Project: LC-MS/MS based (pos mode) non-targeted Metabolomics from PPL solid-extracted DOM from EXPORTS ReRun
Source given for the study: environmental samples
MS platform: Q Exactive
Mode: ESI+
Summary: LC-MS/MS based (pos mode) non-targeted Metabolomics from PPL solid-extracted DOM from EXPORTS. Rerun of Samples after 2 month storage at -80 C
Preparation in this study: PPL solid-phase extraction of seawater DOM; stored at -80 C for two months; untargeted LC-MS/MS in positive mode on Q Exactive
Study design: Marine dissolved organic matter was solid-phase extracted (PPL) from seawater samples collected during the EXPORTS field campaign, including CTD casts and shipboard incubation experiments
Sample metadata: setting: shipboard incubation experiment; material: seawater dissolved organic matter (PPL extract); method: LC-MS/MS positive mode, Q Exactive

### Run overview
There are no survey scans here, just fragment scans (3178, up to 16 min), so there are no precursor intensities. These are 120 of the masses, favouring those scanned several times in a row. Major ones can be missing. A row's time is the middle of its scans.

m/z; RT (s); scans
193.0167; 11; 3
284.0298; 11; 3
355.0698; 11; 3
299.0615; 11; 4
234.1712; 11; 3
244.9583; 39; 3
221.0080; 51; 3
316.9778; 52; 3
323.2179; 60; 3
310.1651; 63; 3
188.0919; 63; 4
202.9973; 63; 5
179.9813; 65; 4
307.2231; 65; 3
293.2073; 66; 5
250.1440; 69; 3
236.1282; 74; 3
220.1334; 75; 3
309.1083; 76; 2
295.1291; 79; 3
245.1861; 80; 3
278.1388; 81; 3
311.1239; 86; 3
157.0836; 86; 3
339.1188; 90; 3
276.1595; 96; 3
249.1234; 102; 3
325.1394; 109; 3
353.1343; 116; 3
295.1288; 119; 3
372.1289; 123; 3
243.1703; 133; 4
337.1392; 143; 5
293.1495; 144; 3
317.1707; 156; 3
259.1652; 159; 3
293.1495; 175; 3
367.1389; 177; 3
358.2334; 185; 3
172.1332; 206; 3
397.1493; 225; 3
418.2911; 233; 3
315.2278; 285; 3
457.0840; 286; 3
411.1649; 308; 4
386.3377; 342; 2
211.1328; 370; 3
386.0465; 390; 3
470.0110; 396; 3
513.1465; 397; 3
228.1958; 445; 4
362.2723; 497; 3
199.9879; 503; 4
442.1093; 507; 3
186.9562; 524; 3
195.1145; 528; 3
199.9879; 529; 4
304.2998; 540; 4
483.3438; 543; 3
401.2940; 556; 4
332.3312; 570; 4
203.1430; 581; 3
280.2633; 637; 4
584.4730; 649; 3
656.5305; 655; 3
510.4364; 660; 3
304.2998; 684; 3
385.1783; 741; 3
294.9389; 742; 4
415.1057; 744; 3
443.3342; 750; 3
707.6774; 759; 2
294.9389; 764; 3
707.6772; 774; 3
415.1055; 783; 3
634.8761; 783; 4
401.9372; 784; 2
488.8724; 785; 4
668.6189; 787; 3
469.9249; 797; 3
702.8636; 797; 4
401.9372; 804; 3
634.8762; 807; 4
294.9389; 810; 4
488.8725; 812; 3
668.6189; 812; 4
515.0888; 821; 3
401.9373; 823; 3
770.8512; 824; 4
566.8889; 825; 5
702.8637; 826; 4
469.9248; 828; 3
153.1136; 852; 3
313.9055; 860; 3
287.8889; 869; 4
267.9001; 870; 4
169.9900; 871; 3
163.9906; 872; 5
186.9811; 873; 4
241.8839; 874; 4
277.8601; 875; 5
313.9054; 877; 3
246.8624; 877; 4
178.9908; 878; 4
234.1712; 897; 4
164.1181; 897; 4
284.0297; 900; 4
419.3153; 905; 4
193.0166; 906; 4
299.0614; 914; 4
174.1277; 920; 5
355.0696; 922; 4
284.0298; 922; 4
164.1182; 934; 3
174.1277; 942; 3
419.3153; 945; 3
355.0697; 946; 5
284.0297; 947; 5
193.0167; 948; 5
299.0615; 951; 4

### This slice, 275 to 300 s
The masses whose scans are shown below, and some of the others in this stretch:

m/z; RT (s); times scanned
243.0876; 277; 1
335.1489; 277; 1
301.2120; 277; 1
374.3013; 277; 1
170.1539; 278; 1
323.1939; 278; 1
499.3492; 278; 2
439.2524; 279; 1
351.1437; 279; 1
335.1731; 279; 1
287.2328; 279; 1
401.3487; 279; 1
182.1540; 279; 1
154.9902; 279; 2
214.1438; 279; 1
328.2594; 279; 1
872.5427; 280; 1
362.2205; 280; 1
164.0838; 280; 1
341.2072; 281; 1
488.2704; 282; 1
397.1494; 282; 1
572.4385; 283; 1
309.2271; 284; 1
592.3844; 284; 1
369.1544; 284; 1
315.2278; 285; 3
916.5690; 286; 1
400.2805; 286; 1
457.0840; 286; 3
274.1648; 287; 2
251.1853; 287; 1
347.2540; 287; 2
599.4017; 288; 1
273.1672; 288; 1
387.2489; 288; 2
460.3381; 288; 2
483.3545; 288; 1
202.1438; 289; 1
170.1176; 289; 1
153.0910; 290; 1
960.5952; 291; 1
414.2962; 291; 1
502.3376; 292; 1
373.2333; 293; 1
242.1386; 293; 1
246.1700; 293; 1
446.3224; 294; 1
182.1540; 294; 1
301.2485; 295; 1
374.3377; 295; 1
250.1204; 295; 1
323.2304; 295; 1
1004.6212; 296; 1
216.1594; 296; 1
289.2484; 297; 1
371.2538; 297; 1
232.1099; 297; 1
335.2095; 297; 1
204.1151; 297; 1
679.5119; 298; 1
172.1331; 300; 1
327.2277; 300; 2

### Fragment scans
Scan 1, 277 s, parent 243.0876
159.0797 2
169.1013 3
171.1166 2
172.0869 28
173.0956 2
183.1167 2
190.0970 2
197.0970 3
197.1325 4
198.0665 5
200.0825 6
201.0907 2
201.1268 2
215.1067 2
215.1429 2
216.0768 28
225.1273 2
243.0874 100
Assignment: Assigned ions: 216.0768 C11H10N3O2+, 200.0825 C11H10N3O+, 172.0869 C10H10N3+. [M+H]+ of C12H10N4O2; best candidate, uncertain: lumichrome, Cc1cc2nc3[nH]c(=O)[nH]c(=O)c3nc2cc1C. (p = 0.67). Likely class: Pteridines and derivatives.
Chance of each structure for C12H10N4O2 [M+H]+:
  lumichrome, Cc1cc2nc3[nH]c(=O)[nH]c(=O)c3nc2cc1C (0.67)
  8,9-dimethyl-1H-pyrimido[5,4-c]cinnoline-2,4-dione, Cc1cc2nnc3c(=O)[nH]c(=O)[nH]c3c2cc1C (0.07)
  something else (0.26)

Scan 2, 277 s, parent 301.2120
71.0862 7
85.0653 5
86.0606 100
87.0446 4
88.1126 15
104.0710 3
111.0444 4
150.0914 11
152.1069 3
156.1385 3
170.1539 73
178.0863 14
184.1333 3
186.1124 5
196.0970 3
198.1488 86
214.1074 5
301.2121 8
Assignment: Assigned product ions: 198.1488 C11H20NO2+, 86.0606 C4H8NO+. Composition C15H29N2O4+; not identified further. (p = 1.00) Likely class: Carboxylic acids and derivatives.

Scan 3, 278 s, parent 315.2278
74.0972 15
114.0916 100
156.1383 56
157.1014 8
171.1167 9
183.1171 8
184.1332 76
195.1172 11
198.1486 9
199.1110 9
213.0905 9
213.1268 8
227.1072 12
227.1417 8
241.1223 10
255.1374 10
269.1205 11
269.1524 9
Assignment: Peaks explained: 198.1486 C11H20NO2+, 184.1332 C10H18NO2+, 171.1167 C13H15+, 156.1383 C9H18NO+, 114.0916 C6H12NO+, 74.0972 C4H12N+. Likely formula C16H30N2O4 ([M+H]+, ion C16H31N2O4+). (p = 0.97)

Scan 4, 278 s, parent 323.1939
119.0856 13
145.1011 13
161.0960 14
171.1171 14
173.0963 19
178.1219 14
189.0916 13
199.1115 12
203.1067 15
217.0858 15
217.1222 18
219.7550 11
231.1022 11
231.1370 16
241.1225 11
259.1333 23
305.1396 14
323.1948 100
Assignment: Likely formula C15H28N2O4 ([M+Na]+, ion C15H28N2NaO4+). (p = 0.93) Likely class: Carboxylic acids and derivatives. Another ion of the same compound would help confirm this.

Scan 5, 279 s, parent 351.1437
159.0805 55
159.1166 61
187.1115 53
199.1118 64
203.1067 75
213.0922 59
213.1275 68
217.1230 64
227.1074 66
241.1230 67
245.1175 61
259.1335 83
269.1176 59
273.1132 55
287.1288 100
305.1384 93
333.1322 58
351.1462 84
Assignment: Fragments: 305.1384 C17H21O5+, 287.1288 C17H19O4+, 259.1335 C16H19O3+, 241.1230 C16H17O2+, 213.1275 C15H17O+, 203.1067 C13H15O2+. Likely formula C18H22O7 ([M+H]+, ion C18H23O7+). (p = 0.85)

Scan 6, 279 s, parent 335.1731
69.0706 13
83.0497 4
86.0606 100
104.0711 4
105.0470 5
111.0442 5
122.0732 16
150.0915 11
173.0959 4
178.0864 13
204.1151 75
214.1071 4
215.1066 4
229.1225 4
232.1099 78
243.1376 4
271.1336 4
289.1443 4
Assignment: Probably not a sample metabolite as such: calcium adduct ion, CaC12H29N3O5+. (p = 0.53)

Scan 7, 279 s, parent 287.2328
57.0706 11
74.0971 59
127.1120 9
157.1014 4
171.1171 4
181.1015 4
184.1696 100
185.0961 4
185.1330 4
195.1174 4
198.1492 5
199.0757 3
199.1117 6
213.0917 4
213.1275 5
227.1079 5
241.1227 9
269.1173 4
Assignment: Assigned ions: 184.1696 C11H22NO+, 74.0971 C4H12N+, 57.0706 C4H9+. Likely formula C15H30N2O3 ([M+H]+, ion C15H31N2O3+). (p = 0.71).
Chance of each structure for C15H30N2O3 [M+H]+:
  carboxymethyl-dimethyl-[3-(octanoylamino)propyl]azanium, CCCCCCCC(=O)NCCC[N+](C)(C)CC(=O)[O-] (0.16)
  something else (0.84)

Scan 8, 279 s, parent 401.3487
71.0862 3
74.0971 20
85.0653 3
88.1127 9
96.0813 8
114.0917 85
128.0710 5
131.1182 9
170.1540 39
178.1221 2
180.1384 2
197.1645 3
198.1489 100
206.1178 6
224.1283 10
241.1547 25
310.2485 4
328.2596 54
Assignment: Ranked ion formulas (unconfirmed): C21H45N4O3+ 0.16. By mass alone: 170.1540 C10H20NO+, 131.1182 C6H15N2O+, 114.0917 C6H12NO+, 88.1127 C5H14N+, 74.0971 C4H12N+.

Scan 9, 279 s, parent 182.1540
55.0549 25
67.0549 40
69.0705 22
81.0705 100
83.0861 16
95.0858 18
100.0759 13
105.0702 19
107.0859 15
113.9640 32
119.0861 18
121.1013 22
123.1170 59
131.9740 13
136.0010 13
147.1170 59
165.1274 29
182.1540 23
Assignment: Assigned product ions: 147.1170 C11H15+, 123.1170 C9H15+, 81.0705 C6H9+. Composition C11H20NO+; not identified further. (p = 0.97)

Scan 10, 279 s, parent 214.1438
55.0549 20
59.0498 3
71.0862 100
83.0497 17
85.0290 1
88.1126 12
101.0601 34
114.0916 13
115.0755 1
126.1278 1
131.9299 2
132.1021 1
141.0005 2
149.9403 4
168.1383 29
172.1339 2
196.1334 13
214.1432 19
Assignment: Assigned product ions: 101.0601 C5H9O2+, 71.0862 C5H11+. Likely formula C11H19NO3 ([M+H]+, ion C11H20NO3+). (p = 0.87).
Chance of each structure for C11H19NO3 [M+H]+:
  CCC(C)CNC(=O)CC=CCC(=O)O (in silico) (0.07)
  CCCCCNC(=O)CC=CCC(=O)O (in silico) (0.04)
  something else (0.89)

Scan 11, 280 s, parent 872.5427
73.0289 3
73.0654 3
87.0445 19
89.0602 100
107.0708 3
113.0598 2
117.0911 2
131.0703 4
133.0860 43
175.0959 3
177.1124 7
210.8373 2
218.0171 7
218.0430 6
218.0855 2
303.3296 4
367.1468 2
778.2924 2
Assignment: Assigned ions: 133.0860 C6H13O3+, 89.0602 C4H9O2+. Likely OCCOCCOCCOCCOCCOCCOCCOCCOCCOCCOCCOCCOCCOCCOCCOCCOCCOCCOCCO (C38H78O20, [M+NH4]+). (p = 0.72). Likely class: Organooxygen compounds.
Chance of each structure for C38H78O20 [M+NH4]+:
  OCCOCCOCCOCCOCCOCCOCCOCCOCCOCCOCCOCCOCCOCCOCCOCCOCCOCCOCCO (0.72)
  something else (0.28)

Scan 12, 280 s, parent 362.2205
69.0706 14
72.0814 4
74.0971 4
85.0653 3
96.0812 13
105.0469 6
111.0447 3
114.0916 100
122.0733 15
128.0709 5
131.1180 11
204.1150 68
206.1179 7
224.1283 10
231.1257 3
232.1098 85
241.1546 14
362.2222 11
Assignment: By mass alone: 131.1180 C6H15N2O+, 114.0916 C6H12NO+, 96.0812 C6H10N+.

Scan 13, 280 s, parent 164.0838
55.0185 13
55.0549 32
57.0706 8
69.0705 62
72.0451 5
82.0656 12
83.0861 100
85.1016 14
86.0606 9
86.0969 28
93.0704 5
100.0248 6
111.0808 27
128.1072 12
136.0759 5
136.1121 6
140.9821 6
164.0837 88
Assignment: Losses from the precursor: HCl to 128.1072. By mass alone: 111.0808 C7H11O+, 86.0969 C5H12N+, 85.1016 C6H13+, 83.0861 C6H11+, 69.0705 C5H9+.

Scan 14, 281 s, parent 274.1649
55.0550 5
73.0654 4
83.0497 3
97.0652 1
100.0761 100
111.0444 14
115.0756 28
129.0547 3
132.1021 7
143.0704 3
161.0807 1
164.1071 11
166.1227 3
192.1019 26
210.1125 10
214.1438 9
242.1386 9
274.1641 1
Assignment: Assigned product ions: 192.1019 C11H14NO2+, 115.0756 C6H11O2+, 100.0761 C5H10NO+. Composition C13H24NO5+; not identified further. (p = 1.00) Likely class: Fatty Acyls.

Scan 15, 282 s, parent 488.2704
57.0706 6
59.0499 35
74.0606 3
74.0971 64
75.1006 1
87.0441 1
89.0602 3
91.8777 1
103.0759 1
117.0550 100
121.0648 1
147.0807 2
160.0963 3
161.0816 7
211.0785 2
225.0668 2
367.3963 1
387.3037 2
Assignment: Fragments: 161.0816 C7H13O4+, 117.0550 C5H9O3+, 59.0499 C3H7O+, 57.0706 C4H9+. Best ion formula, uncertain: C20H42NO12+. (p = 0.72)

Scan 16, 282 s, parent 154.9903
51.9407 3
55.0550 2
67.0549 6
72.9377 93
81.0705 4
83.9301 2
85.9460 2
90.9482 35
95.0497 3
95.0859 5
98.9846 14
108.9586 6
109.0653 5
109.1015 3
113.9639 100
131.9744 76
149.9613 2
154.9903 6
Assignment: Likely inorganic or metal-containing ion. (p = 0.80)

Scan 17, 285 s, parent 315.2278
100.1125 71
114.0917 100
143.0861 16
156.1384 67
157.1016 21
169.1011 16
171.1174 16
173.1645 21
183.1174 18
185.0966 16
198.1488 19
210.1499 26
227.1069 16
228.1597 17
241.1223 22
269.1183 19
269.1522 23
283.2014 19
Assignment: Likely formula C16H30N2O4 ([M+H]+, ion C16H31N2O4+). (p = 0.92)

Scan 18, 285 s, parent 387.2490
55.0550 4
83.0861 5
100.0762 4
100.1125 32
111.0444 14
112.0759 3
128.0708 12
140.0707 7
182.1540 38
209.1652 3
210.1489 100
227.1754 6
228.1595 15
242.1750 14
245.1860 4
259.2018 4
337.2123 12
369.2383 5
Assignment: Composition C19H35N2O6+; not identified further. (p = 1.00)

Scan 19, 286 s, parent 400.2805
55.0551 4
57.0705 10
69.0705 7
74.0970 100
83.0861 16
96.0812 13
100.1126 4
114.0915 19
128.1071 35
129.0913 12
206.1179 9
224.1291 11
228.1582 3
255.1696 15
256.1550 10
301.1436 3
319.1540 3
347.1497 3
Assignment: Fragments: 129.0913 C7H13O2+, 128.1071 C7H14NO+, 114.0915 C6H12NO+, 96.0812 C6H10N+, 83.0861 C6H11+, 74.0970 C4H12N+. Best ion formula, uncertain: C20H38N3O5+. (p = 0.56)

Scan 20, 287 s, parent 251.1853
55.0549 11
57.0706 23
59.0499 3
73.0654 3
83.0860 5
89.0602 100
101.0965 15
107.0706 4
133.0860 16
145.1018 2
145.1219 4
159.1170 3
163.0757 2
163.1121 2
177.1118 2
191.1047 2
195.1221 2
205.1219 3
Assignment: Fragment formulas: 133.0860 C6H13O3+, 101.0965 C6H13O+, 89.0602 C4H9O2+, 57.0706 C4H9+. Level 2: Tetraethyleneglycol monobutyl ether | C12H26O5 | [M+H]+ | CCCCOCCOCCOCCOCCO

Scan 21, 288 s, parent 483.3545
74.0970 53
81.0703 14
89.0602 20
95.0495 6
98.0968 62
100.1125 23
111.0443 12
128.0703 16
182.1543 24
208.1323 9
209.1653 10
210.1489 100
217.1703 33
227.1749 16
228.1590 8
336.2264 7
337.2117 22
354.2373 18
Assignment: Assigned product ions: 217.1703 C14H21N2+, 210.1489 C12H20NO2+, 182.1543 C11H20NO+, 100.1125 C6H14N+, 98.0968 C6H12N+, 74.0970 C4H12N+. Likely formula C25H46N4O5 ([M+H]+, ion C25H47N4O5+). (p = 0.82)

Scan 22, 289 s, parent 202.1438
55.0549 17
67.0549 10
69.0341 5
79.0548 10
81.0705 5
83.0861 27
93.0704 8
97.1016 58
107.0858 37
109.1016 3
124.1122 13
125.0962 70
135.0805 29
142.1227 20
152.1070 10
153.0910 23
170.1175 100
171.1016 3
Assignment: Peaks explained: 170.1175 C9H16NO2+, 125.0962 C8H13O+, 107.0858 C8H11+, 97.1016 C7H13+. Likely formula C10H19NO3 ([M+H]+, ion C10H20NO3+). (p = 0.99). Likely class: Fatty Acyls.
Chance of each structure for C10H19NO3 [M+H]+:
  methyl 9-amino-9-oxononanoate, COC(=O)CCCCCCCC(N)=O (0.42)
  10-amino-10-oxodecanoic acid, NC(=O)CCCCCCCCC(=O)O (0.03)
  8-amino-3,6-dimethyl-8-oxooctanoic acid, CC(CCC(C)CC(=O)O)CC(N)=O (0.03)
  something else (0.52)

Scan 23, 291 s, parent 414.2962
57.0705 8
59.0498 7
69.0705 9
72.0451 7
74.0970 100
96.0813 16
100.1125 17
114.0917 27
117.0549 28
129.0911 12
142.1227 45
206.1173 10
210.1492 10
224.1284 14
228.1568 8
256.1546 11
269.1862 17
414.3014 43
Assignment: Assigned product ions: 142.1227 C8H16NO+, 74.0970 C4H12N+. Level 4: C21H39N3O5 | [M+H]+.

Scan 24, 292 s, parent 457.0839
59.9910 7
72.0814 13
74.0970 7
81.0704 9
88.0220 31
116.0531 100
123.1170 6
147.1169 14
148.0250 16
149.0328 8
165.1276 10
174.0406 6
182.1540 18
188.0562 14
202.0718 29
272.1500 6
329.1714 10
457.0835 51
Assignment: By mass alone: 165.1276 C11H17O+, 147.1169 C11H15+, 81.0704 C6H9+, 74.0970 C4H12N+, 72.0814 C4H10N+.

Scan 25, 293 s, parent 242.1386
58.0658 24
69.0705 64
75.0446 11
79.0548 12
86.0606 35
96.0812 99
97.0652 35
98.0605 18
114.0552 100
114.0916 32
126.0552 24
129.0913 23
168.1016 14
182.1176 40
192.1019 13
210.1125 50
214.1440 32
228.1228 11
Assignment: Fragments: 114.0552 C5H8NO2+, 96.0812 C6H10N+, 69.0705 C5H9+. Composition C12H20NO4+; not identified further. (p = 1.00) Likely class: Fatty Acyls.

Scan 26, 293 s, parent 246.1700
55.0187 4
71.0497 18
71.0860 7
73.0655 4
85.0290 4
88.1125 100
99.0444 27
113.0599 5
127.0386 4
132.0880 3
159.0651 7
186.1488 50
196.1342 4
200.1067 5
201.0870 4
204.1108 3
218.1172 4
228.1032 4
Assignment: Fragments: 186.1488 C10H20NO2+, 99.0444 C5H7O2+, 88.1125 C5H14N+. Composition C12H24NO4+; not identified further. (p = 0.99)

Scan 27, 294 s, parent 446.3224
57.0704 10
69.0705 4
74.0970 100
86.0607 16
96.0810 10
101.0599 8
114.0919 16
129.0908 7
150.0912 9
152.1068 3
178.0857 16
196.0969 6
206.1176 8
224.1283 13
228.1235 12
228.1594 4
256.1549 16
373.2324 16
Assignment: Composition C22H44N3O6+; not identified further. Another ion of the same compound would help confirm this. (p = 0.91)

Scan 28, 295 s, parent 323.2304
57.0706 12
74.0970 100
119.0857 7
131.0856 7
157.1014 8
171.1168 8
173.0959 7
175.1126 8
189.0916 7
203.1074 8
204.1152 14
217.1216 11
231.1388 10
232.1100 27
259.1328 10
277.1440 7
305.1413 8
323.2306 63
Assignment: Likely formula C16H32N2O3 ([M+Na]+, ion C16H32N2NaO3+). (p = 0.92) Likely class: Fatty Acyls. Another ion of the same compound would help confirm this.

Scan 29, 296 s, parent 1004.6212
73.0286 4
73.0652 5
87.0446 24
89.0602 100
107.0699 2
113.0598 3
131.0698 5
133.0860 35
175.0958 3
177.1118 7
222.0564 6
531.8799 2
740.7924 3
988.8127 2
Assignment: Fragment formulas: 133.0860 C6H13O3+, 89.0602 C4H9O2+, 87.0446 C4H7O2+. Likely OCCOCCOCCOCCOCCOCCOCCOCCOCCOCCOCCOCCOCCOCCOCCOCCOCCOCCOCCOCCOCCOCCO (C44H90O23, [M+NH4]+). (p = 0.74). Likely class: Organooxygen compounds.
Chance of each structure for C44H90O23 [M+NH4]+:
  OCCOCCOCCOCCOCCOCCOCCOCCOCCOCCOCCOCCOCCOCCOCCOCCOCCOCCOCCOCCOCCOCCO (0.74)
  something else (0.26)

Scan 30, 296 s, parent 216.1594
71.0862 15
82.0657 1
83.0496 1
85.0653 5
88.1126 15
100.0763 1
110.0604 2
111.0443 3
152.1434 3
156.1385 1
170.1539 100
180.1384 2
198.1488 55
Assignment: Fragment formulas: 198.1488 C11H20NO2+, 170.1539 C10H20NO+. Likely formula C11H21NO3 ([M+H]+, ion C11H22NO3+). (p = 0.99). Likely class: Fatty Acyls.
Chance of each structure for C11H21NO3 [M+H]+:
  6-oxo-6-(pentylamino)hexanoic acid, CCCCCNC(=O)CCCCC(=O)O (0.39)
  6-(3-methylbutylamino)-6-oxohexanoic acid, CC(C)CCNC(=O)CCCCC(=O)O (0.19)
  6-(2-methylbutylamino)-6-oxohexanoic acid, CCC(C)CNC(=O)CCCCC(=O)O (0.09)
  something else (0.33)

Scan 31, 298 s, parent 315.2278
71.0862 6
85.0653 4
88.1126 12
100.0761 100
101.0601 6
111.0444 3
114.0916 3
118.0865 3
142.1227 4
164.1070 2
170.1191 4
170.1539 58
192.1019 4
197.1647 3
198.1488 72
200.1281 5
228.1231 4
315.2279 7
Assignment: Assigned product ions: 198.1488 C11H20NO2+, 170.1539 C10H20NO+, 100.0761 C5H10NO+, 88.1126 C5H14N+. Likely formula C16H30N2O4 ([M+H]+, ion C16H31N2O4+). (p = 0.98).
Chance of each structure for C16H30N2O4 [M+H]+:
  CCCCCNC(=O)CCCCC(=O)NCCCCC(=O)O (in silico) (0.11)
  something else (0.89)

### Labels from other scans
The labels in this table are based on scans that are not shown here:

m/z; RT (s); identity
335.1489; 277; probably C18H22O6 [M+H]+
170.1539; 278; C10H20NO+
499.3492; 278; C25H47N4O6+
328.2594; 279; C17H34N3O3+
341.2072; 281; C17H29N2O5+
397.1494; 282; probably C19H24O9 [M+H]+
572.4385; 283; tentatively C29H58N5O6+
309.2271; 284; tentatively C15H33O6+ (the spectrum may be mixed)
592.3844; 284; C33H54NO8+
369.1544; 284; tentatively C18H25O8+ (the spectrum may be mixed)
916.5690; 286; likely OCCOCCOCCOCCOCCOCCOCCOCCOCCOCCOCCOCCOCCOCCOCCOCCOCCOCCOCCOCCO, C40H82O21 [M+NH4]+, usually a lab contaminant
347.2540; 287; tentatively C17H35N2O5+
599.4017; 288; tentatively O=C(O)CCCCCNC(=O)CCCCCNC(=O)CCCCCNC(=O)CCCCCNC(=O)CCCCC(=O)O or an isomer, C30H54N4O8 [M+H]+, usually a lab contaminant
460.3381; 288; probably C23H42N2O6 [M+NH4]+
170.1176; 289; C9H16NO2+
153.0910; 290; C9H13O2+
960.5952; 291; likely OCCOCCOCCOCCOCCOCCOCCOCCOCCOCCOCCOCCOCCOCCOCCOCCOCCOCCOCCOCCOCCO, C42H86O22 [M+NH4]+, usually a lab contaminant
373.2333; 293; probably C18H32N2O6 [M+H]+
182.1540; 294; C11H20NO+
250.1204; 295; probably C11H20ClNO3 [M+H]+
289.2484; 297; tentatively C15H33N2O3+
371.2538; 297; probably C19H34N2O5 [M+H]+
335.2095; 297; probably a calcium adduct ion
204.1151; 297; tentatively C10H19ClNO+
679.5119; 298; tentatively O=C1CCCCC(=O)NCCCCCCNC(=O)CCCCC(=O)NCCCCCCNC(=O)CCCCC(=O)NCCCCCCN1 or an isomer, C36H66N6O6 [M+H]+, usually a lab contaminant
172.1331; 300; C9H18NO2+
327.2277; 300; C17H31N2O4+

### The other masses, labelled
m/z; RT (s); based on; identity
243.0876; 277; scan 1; tentatively lumichrome, C12H10N4O2 [M+H]+
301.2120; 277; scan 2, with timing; probably [M+H]+ of the molecule that gives 323.1939 (C15H28N2O4)
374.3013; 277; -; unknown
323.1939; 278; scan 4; probably C15H28N2O4 [M+Na]+
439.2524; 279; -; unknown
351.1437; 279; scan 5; probably C18H22O7 [M+H]+
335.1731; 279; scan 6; probably a calcium adduct ion
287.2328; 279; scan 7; probably C15H30N2O3 [M+H]+
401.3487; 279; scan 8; unknown
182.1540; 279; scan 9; C11H20NO+
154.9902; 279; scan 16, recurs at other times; probably an inorganic or metal-containing ion (perhaps background, or a peak's tail)
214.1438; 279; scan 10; probably C11H19NO3 [M+H]+
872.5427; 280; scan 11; likely OCCOCCOCCOCCOCCOCCOCCOCCOCCOCCOCCOCCOCCOCCOCCOCCOCCOCCOCCO, C38H78O20 [M+NH4]+, usually a lab contaminant
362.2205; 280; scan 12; unknown
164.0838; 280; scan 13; unknown
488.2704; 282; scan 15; tentatively C20H42NO12+
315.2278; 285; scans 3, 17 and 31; probably C16H30N2O4 [M+H]+
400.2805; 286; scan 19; tentatively C20H38N3O5+
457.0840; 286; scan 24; unknown
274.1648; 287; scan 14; C13H24NO5+
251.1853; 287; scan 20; putatively Tetraethyleneglycol monobutyl ether, C12H26O5 [M+H]+, usually a lab contaminant
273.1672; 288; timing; probably [M+Na]+ of the molecule that gives 251.1853 (putatively Tetraethyleneglycol monobutyl ether), usually a lab contaminant
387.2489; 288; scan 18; C19H35N2O6+
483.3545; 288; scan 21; probably C25H46N4O5 [M+H]+
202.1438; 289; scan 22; probably C10H19NO3 [M+H]+
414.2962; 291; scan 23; probably C21H39N3O5 [M+H]+
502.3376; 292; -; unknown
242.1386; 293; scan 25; C12H20NO4+
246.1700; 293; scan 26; C12H24NO4+
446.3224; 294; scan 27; probably C22H44N3O6+
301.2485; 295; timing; probably [M+H]+ of the molecule that gives 323.2304 (C16H32N2O3)
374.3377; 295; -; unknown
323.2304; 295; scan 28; probably C16H32N2O3 [M+Na]+
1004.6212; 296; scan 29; likely OCCOCCOCCOCCOCCOCCOCCOCCOCCOCCOCCOCCOCCOCCOCCOCCOCCOCCOCCOCCOCCOCCO, C44H90O23 [M+NH4]+, usually a lab contaminant
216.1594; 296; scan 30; probably C11H21NO3 [M+H]+
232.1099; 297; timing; probably [M+H-H2O]+ of the molecule that gives 250.1204 (C11H20ClNO3)

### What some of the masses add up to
- At 278 s, 2 masses probably come from one molecule, C15H28N2O4: 323.1939 [M+Na]+ and 301.2120 [M+H]+.
- At 287 s, 2 masses probably come from one molecule, putatively Tetraethyleneglycol monobutyl ether (C12H26O5), usually a lab contaminant: 251.1853 [M+H]+ and 273.1672 [M+Na]+.
- At 295 s, 2 masses probably come from one molecule, C11H20ClNO3: 250.1204 [M+H]+ and 232.1099 [M+H-H2O]+.
- At 295 s, 2 masses probably come from one molecule, C16H32N2O3: 323.2304 [M+Na]+ and 301.2485 [M+H]+.